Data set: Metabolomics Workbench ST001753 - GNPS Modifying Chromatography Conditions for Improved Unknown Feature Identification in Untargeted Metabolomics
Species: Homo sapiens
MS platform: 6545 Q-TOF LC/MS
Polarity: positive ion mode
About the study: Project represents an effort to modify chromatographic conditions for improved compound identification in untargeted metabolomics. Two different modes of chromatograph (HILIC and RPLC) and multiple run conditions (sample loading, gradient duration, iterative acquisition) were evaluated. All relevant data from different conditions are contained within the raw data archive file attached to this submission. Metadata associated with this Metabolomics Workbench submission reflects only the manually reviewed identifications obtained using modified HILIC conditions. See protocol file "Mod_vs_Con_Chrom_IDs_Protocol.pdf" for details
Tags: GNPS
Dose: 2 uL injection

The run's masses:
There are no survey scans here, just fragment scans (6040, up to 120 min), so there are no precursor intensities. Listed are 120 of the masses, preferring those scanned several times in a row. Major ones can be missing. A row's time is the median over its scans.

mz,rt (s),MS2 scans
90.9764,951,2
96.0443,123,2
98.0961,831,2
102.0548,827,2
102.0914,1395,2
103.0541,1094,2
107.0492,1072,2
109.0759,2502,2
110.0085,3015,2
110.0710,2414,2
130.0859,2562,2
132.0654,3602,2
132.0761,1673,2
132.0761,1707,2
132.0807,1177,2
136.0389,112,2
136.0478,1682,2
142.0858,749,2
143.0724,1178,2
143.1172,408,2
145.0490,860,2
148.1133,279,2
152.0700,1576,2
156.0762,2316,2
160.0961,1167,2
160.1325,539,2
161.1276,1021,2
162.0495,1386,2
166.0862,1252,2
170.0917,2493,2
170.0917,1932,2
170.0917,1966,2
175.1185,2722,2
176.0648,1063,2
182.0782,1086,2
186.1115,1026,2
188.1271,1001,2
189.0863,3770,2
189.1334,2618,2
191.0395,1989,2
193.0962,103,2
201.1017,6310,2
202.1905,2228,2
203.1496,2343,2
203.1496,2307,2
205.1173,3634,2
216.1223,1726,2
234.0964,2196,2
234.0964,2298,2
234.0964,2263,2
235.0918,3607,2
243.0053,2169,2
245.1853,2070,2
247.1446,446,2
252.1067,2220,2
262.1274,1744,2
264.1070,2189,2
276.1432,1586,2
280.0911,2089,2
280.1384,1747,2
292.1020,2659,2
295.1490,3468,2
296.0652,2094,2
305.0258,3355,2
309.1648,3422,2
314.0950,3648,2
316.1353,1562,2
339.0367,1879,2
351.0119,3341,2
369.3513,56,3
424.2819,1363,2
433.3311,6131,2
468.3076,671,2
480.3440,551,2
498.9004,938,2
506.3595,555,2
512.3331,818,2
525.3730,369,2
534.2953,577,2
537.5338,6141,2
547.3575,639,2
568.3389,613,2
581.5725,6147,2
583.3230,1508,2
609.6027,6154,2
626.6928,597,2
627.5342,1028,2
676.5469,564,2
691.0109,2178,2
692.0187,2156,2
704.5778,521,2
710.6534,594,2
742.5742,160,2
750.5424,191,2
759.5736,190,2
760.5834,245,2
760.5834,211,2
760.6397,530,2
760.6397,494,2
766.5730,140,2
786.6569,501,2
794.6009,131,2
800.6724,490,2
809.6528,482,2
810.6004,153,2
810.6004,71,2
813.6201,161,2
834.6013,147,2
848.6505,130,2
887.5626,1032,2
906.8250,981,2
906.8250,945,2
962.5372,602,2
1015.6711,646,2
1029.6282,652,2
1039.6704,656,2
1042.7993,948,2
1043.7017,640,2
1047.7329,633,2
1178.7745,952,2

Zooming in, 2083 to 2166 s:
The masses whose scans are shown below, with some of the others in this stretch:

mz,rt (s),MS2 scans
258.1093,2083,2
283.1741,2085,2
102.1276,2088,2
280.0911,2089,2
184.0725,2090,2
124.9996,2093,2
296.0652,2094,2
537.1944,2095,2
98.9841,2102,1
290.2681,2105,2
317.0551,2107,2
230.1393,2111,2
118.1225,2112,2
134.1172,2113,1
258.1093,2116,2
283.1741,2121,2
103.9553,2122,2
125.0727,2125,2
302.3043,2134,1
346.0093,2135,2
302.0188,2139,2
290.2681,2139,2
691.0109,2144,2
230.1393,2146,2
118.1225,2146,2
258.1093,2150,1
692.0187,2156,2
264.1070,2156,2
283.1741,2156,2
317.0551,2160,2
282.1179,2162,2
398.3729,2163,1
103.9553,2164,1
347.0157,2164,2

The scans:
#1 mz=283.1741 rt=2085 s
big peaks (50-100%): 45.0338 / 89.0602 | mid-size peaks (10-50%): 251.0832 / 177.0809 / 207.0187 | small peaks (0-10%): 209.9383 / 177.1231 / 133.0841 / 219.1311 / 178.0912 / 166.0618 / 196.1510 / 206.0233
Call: [M+H]+ of C12H26O7, probably Hexaethylene glycol, OCCOCCOCCOCCOCCOCCO. Confidence 0.79. Likely class: Organooxygen compounds. A better scan would help confirm this.
Peak formulas, by exact mass:
- 45.0338 = C2H5O+
- 89.0602 = C4H9O2+
Ranked candidates for C12H26O7 [M+H]+:
- 0.79 Hexaethylene glycol, OCCOCCOCCOCCOCCOCCO
- 0.21 not listed

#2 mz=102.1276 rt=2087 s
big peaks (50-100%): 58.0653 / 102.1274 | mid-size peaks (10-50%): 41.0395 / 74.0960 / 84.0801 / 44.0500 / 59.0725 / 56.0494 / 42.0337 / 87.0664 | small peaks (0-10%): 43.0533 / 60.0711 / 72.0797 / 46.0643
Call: Likely formula C6H15N ([M+H]+, ion C6H16N+). Confidence 0.93. Likely class: Organonitrogen compounds. A better scan would help confirm this.
Peak formulas, by exact mass:
- 41.0395 = C3H5+
- 43.0533 = C3H7+ (C3H9N lost)
- 44.0500 = C2H6N+ (C4H10 lost)
- 58.0653 = C3H8N+ (C3H8 lost)
- 72.0797 = C4H10N+ (C2H6 lost)
- 74.0960 = C4H12N+ (C2H4 lost)
- 102.1274 = precursor
Ranked candidates for C6H15N [M+H]+:
- 0.18 hexylamine, CCCCCCN
- 0.82 not listed

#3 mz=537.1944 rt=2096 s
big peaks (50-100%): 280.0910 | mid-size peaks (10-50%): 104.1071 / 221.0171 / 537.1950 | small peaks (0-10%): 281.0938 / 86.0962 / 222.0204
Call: Ion formula C16H40N2NaO12P2+; adduct and structure open. Confidence 0.97.
Peak formulas, by exact mass:
- 104.1071 = C5H14NO+
- 280.0910 = C8H20NNaO6P+
- 537.1950 = precursor

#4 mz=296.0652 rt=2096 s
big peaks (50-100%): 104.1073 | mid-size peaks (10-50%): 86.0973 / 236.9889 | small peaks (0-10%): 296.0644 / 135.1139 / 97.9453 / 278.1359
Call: Glycero-3-phosphocholine, C[N+](C)(C)CCOP(=O)([O-])OCC(O)CO; C8H20NO6P, [M+K]+. No standard was run. Confidence 0.95. Likely class: Glycerophospholipids.
Peak formulas, by exact mass:
- 86.0973 = C5H12N+
- 104.1073 = C5H14NO+ choline
- 296.0644 = precursor
Ranked candidates for C8H20NO6P [M+K]+:
- 0.95 Glycero-3-phosphocholine, C[N+](C)(C)CCOP(=O)([O-])OCC(O)CO
- 0.05 not listed

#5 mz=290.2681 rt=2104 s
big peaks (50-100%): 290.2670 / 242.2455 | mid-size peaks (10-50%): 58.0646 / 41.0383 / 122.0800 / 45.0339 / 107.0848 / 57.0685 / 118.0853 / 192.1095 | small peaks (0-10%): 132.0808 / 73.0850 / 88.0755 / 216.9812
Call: Ion formula C16H36NO3+; adduct and structure open.

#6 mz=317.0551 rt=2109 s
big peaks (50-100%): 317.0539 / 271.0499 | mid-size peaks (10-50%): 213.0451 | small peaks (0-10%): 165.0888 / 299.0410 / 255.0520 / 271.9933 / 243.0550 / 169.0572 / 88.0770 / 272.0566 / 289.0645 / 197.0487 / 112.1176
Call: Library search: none. Ranked ion formulas (unconfirmed): C10H13N4O6S+ 0.23; C13H14N2NaO4S+ 0.09. Losses from the precursor: CH2O2 to 271.0499.

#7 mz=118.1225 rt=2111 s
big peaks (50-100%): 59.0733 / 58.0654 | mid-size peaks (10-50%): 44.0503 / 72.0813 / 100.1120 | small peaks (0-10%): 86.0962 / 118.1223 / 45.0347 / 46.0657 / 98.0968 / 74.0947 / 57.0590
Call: [M+H]+ of C6H15NO, probably N,N-Diethylethanolamine, CCN(CC)CCO. Confidence 0.80.
Peak formulas, by exact mass:
- 44.0503 = C2H6N+ (C4H10O lost)
- 58.0654 = C3H8N+ (C3H8O lost)
- 72.0813 = C4H10N+ (C2H6O lost)
- 86.0962 = C5H12N+ (CH4O lost)
- 100.1120 = C6H14N+ (H2O lost)
- 118.1223 = precursor
Ranked candidates for C6H15NO [M+H]+:
- 0.80 N,N-Diethylethanolamine, CCN(CC)CCO
- 0.20 not listed

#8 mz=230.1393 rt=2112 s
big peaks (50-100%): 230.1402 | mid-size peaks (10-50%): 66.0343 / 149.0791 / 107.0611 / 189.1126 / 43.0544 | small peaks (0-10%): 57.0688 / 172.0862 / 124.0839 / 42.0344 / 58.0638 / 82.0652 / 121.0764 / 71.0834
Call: Ion formula C12H16N5+; adduct and structure open. Confidence 0.90. Likely class: Diazines. A better scan would help confirm this.
Peak formulas, by exact mass:
- 42.0344 = C2H4N+
- 43.0544 = C3H7+
- 57.0688 = C4H9+
- 66.0343 = C4H4N+
- 82.0652 = C5H8N+
- 107.0611 = C6H7N2+
- 121.0764 = C7H9N2+
- 172.0862 = C10H10N3+ (C2H6N2 lost)
- 189.1126 = C10H13N4+ (C2H3N lost)
- 230.1402 = precursor

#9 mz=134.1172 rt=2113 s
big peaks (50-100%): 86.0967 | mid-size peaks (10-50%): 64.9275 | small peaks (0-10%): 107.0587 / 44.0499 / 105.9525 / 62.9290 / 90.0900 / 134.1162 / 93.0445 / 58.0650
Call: Tentative composition C6H16NO2+. The call may need more than this one scan. Confidence 0.80.
Peak formulas, by exact mass:
- 44.0499 = C2H6N+ (C4H10O2 lost)
- 86.0967 = C5H12N+ (CH4O2 lost)
- 134.1162 = precursor

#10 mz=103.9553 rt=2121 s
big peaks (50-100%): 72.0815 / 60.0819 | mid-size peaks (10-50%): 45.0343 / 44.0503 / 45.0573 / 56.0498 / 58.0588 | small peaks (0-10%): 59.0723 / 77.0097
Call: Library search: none. Formula: undetermined.

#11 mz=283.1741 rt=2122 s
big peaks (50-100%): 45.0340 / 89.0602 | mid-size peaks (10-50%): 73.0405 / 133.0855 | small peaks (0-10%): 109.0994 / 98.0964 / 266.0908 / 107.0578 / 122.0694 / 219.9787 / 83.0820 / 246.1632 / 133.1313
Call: [M+H]+ of C12H26O7; best candidate, uncertain: Hexaethylene glycol, OCCOCCOCCOCCOCCOCCO. Confidence 0.68. Likely class: Organooxygen compounds. A better scan would help confirm this.
Peak formulas, by exact mass:
- 45.0340 = C2H5O+
- 89.0602 = C4H9O2+
- 133.0855 = C6H13O3+
Ranked candidates for C12H26O7 [M+H]+:
- 0.68 Hexaethylene glycol, OCCOCCOCCOCCOCCOCCO
- 0.32 not listed

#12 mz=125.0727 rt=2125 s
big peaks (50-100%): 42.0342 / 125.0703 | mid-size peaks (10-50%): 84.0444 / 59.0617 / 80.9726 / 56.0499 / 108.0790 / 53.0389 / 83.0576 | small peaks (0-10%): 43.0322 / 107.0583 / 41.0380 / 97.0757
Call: Likely formula C6H8N2O ([M+H]+, ion C6H9N2O+). Confidence 0.85.
Peak formulas, by exact mass:
- 42.0342 = C2H4N+ (C4H5NO lost)
- 53.0389 = C4H5+ (C2H4N2O lost)
- 56.0499 = C3H6N+ (C3H3NO lost)
- 84.0444 = C4H6NO+ (C2H3N lost)
- 125.0703 = precursor

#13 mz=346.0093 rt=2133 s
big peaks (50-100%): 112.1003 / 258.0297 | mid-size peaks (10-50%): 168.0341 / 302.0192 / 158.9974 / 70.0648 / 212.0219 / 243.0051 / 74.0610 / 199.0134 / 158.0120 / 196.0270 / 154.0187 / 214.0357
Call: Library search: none. Formula: undetermined. Losses from the precursor: CO2 to 302.0192. Small ions: 70.0648 C4H8N+.

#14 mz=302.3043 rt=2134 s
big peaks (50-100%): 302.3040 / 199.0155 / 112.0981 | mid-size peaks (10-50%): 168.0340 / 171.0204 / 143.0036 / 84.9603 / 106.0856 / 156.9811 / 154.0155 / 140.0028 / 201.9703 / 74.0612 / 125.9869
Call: Tentative composition C18H40NO2+. Some main peaks are unassigned, so the spectrum may be mixed.

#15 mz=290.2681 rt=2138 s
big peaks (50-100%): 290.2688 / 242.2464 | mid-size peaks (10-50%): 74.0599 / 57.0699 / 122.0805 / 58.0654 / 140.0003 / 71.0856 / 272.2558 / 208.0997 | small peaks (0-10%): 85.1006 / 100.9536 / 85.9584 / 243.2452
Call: [M+H]+ of C16H35NO3; a weak lead is N,N-bis(2-hydroxyethyl)dodecan-1-amine oxide, CCCCCCCCCCCC[N+]([O-])(CCO)CCO or something close to it. Confidence 0.50. Likely class: Organonitrogen compounds.
Peak formulas, by exact mass:
- 57.0699 = C4H9+
- 58.0654 = C3H8N+
- 71.0856 = C5H11+
- 74.0599 = C3H8NO+
- 85.1006 = C6H13+
- 122.0805 = C4H12NO3+
- 242.2464 = C15H32NO+ (CH4O2 lost)
- 290.2688 = precursor
Ranked candidates for C16H35NO3 [M+H]+:
- 0.29 N,N-bis(2-hydroxyethyl)dodecan-1-amine oxide, CCCCCCCCCCCC[N+]([O-])(CCO)CCO
- 0.71 not listed

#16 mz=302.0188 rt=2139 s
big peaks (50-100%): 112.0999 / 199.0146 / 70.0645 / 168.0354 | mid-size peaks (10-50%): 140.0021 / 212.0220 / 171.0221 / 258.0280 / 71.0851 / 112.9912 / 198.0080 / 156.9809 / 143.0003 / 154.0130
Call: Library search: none. Formula: undetermined. Losses from the precursor: CO2 to 258.0280. Small ions: 154.0130 C6H4NO4+, 71.0851 C5H11+, 70.0645 C4H8N+.

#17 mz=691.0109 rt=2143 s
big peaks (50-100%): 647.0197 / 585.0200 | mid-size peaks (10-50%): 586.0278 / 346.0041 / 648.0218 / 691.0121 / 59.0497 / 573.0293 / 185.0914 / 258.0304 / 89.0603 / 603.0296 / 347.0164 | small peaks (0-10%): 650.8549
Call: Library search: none. Formula: undetermined. Losses from the precursor: CO2 to 647.0197. Small ions: 89.0603 C4H9O2+, 59.0497 C3H7O+.

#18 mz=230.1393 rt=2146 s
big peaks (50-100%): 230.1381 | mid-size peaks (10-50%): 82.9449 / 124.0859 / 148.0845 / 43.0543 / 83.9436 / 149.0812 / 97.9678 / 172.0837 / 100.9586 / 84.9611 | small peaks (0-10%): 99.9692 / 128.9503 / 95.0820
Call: Ion formula C12H16N5+; adduct and structure open. A better scan would help confirm this.

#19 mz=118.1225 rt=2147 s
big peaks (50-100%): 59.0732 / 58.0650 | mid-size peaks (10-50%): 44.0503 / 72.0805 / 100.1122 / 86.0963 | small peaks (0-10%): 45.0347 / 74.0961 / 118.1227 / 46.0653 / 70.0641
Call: [M+H]+ of C6H15NO, probably N,N-Diethylethanolamine, CCN(CC)CCO. Confidence 0.80. Likely class: Organonitrogen compounds.
Peak formulas, by exact mass:
- 44.0503 = C2H6N+ (C4H10O lost)
- 46.0653 = C2H8N+ (C4H8O lost)
- 58.0650 = C3H8N+ (C3H8O lost)
- 72.0805 = C4H10N+ (C2H6O lost)
- 74.0961 = C4H12N+ (C2H4O lost)
- 86.0963 = C5H12N+ (CH4O lost)
- 100.1122 = C6H14N+ (H2O lost)
- 118.1227 = precursor
Ranked candidates for C6H15NO [M+H]+:
- 0.80 N,N-Diethylethanolamine, CCN(CC)CCO
- 0.20 not listed

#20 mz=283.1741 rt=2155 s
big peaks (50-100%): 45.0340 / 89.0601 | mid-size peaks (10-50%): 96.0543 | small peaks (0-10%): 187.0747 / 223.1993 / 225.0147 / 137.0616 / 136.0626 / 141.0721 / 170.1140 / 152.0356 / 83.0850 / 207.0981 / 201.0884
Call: [M+H]+ of C12H26O7, probably Hexaethylene glycol, OCCOCCOCCOCCOCCOCCO. Confidence 0.76. Likely class: Organooxygen compounds. A better scan would help confirm this.
Peak formulas, by exact mass:
- 45.0340 = C2H5O+
- 89.0601 = C4H9O2+
Ranked candidates for C12H26O7 [M+H]+:
- 0.76 Hexaethylene glycol, OCCOCCOCCOCCOCCOCCO
- 0.24 not listed

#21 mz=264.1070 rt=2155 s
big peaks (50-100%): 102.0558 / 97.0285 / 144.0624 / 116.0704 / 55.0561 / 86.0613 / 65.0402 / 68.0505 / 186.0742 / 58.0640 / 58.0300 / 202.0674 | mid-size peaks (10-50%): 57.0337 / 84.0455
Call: Tentative composition C10H18NO7+. A better scan would help confirm this.

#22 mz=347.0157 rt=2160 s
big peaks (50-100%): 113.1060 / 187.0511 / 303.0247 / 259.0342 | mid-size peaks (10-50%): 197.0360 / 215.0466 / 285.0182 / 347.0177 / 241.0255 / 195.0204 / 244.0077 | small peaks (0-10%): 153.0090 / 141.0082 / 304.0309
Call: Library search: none. Formula: undetermined. Losses from the precursor: CO2 to 303.0247.

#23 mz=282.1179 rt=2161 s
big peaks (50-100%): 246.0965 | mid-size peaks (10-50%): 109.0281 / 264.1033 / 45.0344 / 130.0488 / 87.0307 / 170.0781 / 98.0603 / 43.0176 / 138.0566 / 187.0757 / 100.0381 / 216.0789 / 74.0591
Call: Tentative composition C10H20NO8+. A better scan would help confirm this. Confidence 0.75.
Peak formulas, by exact mass:
- 43.0176 = C2H3O+
- 45.0344 = C2H5O+
- 74.0591 = C3H8NO+
- 98.0603 = C5H8NO+
- 100.0381 = C4H6NO2+
- 109.0281 = C6H5O2+
- 130.0488 = C5H8NO3+
- 246.0965 = C10H16NO6+ (2 H2O lost)

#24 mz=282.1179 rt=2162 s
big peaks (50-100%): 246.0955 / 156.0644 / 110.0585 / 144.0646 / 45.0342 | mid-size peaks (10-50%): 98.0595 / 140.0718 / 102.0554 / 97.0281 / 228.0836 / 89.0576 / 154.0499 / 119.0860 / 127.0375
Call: Tentative composition C10H20NO8+. Confidence 0.63.
Peak formulas, by exact mass:
- 45.0342 = C2H5O+
- 97.0281 = C5H5O2+
- 98.0595 = C5H8NO+
- 102.0554 = C4H8NO2+
- 119.0860 = C9H11+
- 144.0646 = C6H10NO3+
- 154.0499 = C7H8NO3+
- 156.0644 = C7H10NO3+
- 246.0955 = C10H16NO6+ (2 H2O lost)
Ranked candidates for C10H19NO8 [M+H]+:
- 0.31 N-(3,4,5,6,7,8-hexahydroxy-1-oxooctan-2-yl)acetamide, CC(=O)NC(C=O)C(O)C(O)C(O)C(O)C(O)CO
- 0.69 not listed

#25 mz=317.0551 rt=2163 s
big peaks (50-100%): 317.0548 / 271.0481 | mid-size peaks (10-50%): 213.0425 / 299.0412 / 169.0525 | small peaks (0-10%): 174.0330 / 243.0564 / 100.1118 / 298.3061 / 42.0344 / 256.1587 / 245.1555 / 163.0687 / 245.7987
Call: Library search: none. Ranked ion formulas (unconfirmed): C10H13N4O6S+ 0.17. Small ions: 100.1118 C6H14N+.

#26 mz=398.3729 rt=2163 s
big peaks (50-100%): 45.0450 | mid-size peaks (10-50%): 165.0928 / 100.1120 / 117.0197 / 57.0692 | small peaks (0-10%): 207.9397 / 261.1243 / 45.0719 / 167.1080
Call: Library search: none. Ranked ion formulas (unconfirmed): C23H48N3O2+ 0.43. Small ions: 100.1120 C6H14N+, 57.0692 C4H9+.

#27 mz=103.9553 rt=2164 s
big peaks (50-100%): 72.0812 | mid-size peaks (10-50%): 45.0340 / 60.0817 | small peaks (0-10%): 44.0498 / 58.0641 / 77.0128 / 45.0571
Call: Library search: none. Formula: undetermined.

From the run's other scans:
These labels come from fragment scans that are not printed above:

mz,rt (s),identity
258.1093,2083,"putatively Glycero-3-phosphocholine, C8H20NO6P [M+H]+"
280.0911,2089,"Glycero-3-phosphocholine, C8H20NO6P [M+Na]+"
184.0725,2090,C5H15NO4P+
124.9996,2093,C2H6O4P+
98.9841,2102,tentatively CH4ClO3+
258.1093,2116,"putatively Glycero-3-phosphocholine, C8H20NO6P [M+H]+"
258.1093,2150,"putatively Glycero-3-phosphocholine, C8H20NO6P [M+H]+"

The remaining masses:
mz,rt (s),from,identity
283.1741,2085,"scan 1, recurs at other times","likely Hexaethylene glycol, C12H26O7 [M+H]+, usually a lab contaminant (perhaps background, or a peak's tail)"
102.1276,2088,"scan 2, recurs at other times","probably C6H15N [M+H]+ (perhaps background, or a peak's tail)"
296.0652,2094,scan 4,"Glycero-3-phosphocholine, C8H20NO6P [M+K]+"
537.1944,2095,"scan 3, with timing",probably [2M+Na]+ of the molecule that gives 296.0652 (Glycero-3-phosphocholine)
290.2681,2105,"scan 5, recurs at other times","probably C16H36NO3+ (perhaps background, or a peak's tail)"
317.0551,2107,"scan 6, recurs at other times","no label (perhaps background, or a peak's tail)"
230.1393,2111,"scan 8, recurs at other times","probably C12H16N5+ (perhaps background, or a peak's tail)"
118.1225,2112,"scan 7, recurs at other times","likely N,N-Diethylethanolamine, C6H15NO [M+H]+, usually a lab contaminant (perhaps background, or a peak's tail)"
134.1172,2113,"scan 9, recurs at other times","tentatively C6H16NO2+ (perhaps background, or a peak's tail)"
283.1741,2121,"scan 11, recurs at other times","tentatively Hexaethylene glycol, C12H26O7 [M+H]+, usually a lab contaminant (perhaps background, or a peak's tail)"
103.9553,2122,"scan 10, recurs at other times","no label (perhaps background, or a peak's tail)"
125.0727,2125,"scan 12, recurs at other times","probably C6H8N2O [M+H]+ (perhaps background, or a peak's tail)"
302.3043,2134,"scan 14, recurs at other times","tentatively C18H40NO2+ (the spectrum may be mixed) (perhaps background, or a peak's tail)"
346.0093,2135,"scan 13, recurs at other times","no label (perhaps background, or a peak's tail)"
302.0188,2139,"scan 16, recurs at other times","no label (perhaps background, or a peak's tail)"
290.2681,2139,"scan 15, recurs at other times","tentatively N,N-bis(2-hydroxyethyl)dodecan-1-amine oxide or an isomer, C16H35NO3 [M+H]+, usually a lab contaminant (perhaps background, or a peak's tail)"
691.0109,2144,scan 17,no label
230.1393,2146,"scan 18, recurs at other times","probably C12H16N5+ (perhaps background, or a peak's tail)"
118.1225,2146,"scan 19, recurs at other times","likely N,N-Diethylethanolamine, C6H15NO [M+H]+, usually a lab contaminant (perhaps background, or a peak's tail)"
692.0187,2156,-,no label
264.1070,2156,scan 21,tentatively C10H18NO7+
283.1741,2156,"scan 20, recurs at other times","likely Hexaethylene glycol, C12H26O7 [M+H]+, usually a lab contaminant (perhaps background, or a peak's tail)"
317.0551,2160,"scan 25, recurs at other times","no label (perhaps background, or a peak's tail)"
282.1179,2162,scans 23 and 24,tentatively C10H20NO8+
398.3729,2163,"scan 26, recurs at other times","no label (perhaps background, or a peak's tail)"
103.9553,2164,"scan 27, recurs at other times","no label (perhaps background, or a peak's tail)"
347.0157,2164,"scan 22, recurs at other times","no label (perhaps background, or a peak's tail)"

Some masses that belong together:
- At 2094 s, 2 masses probably come from one molecule, Glycero-3-phosphocholine (C8H20NO6P): 296.0652 [M+K]+ and 537.1944 [2M+Na]+.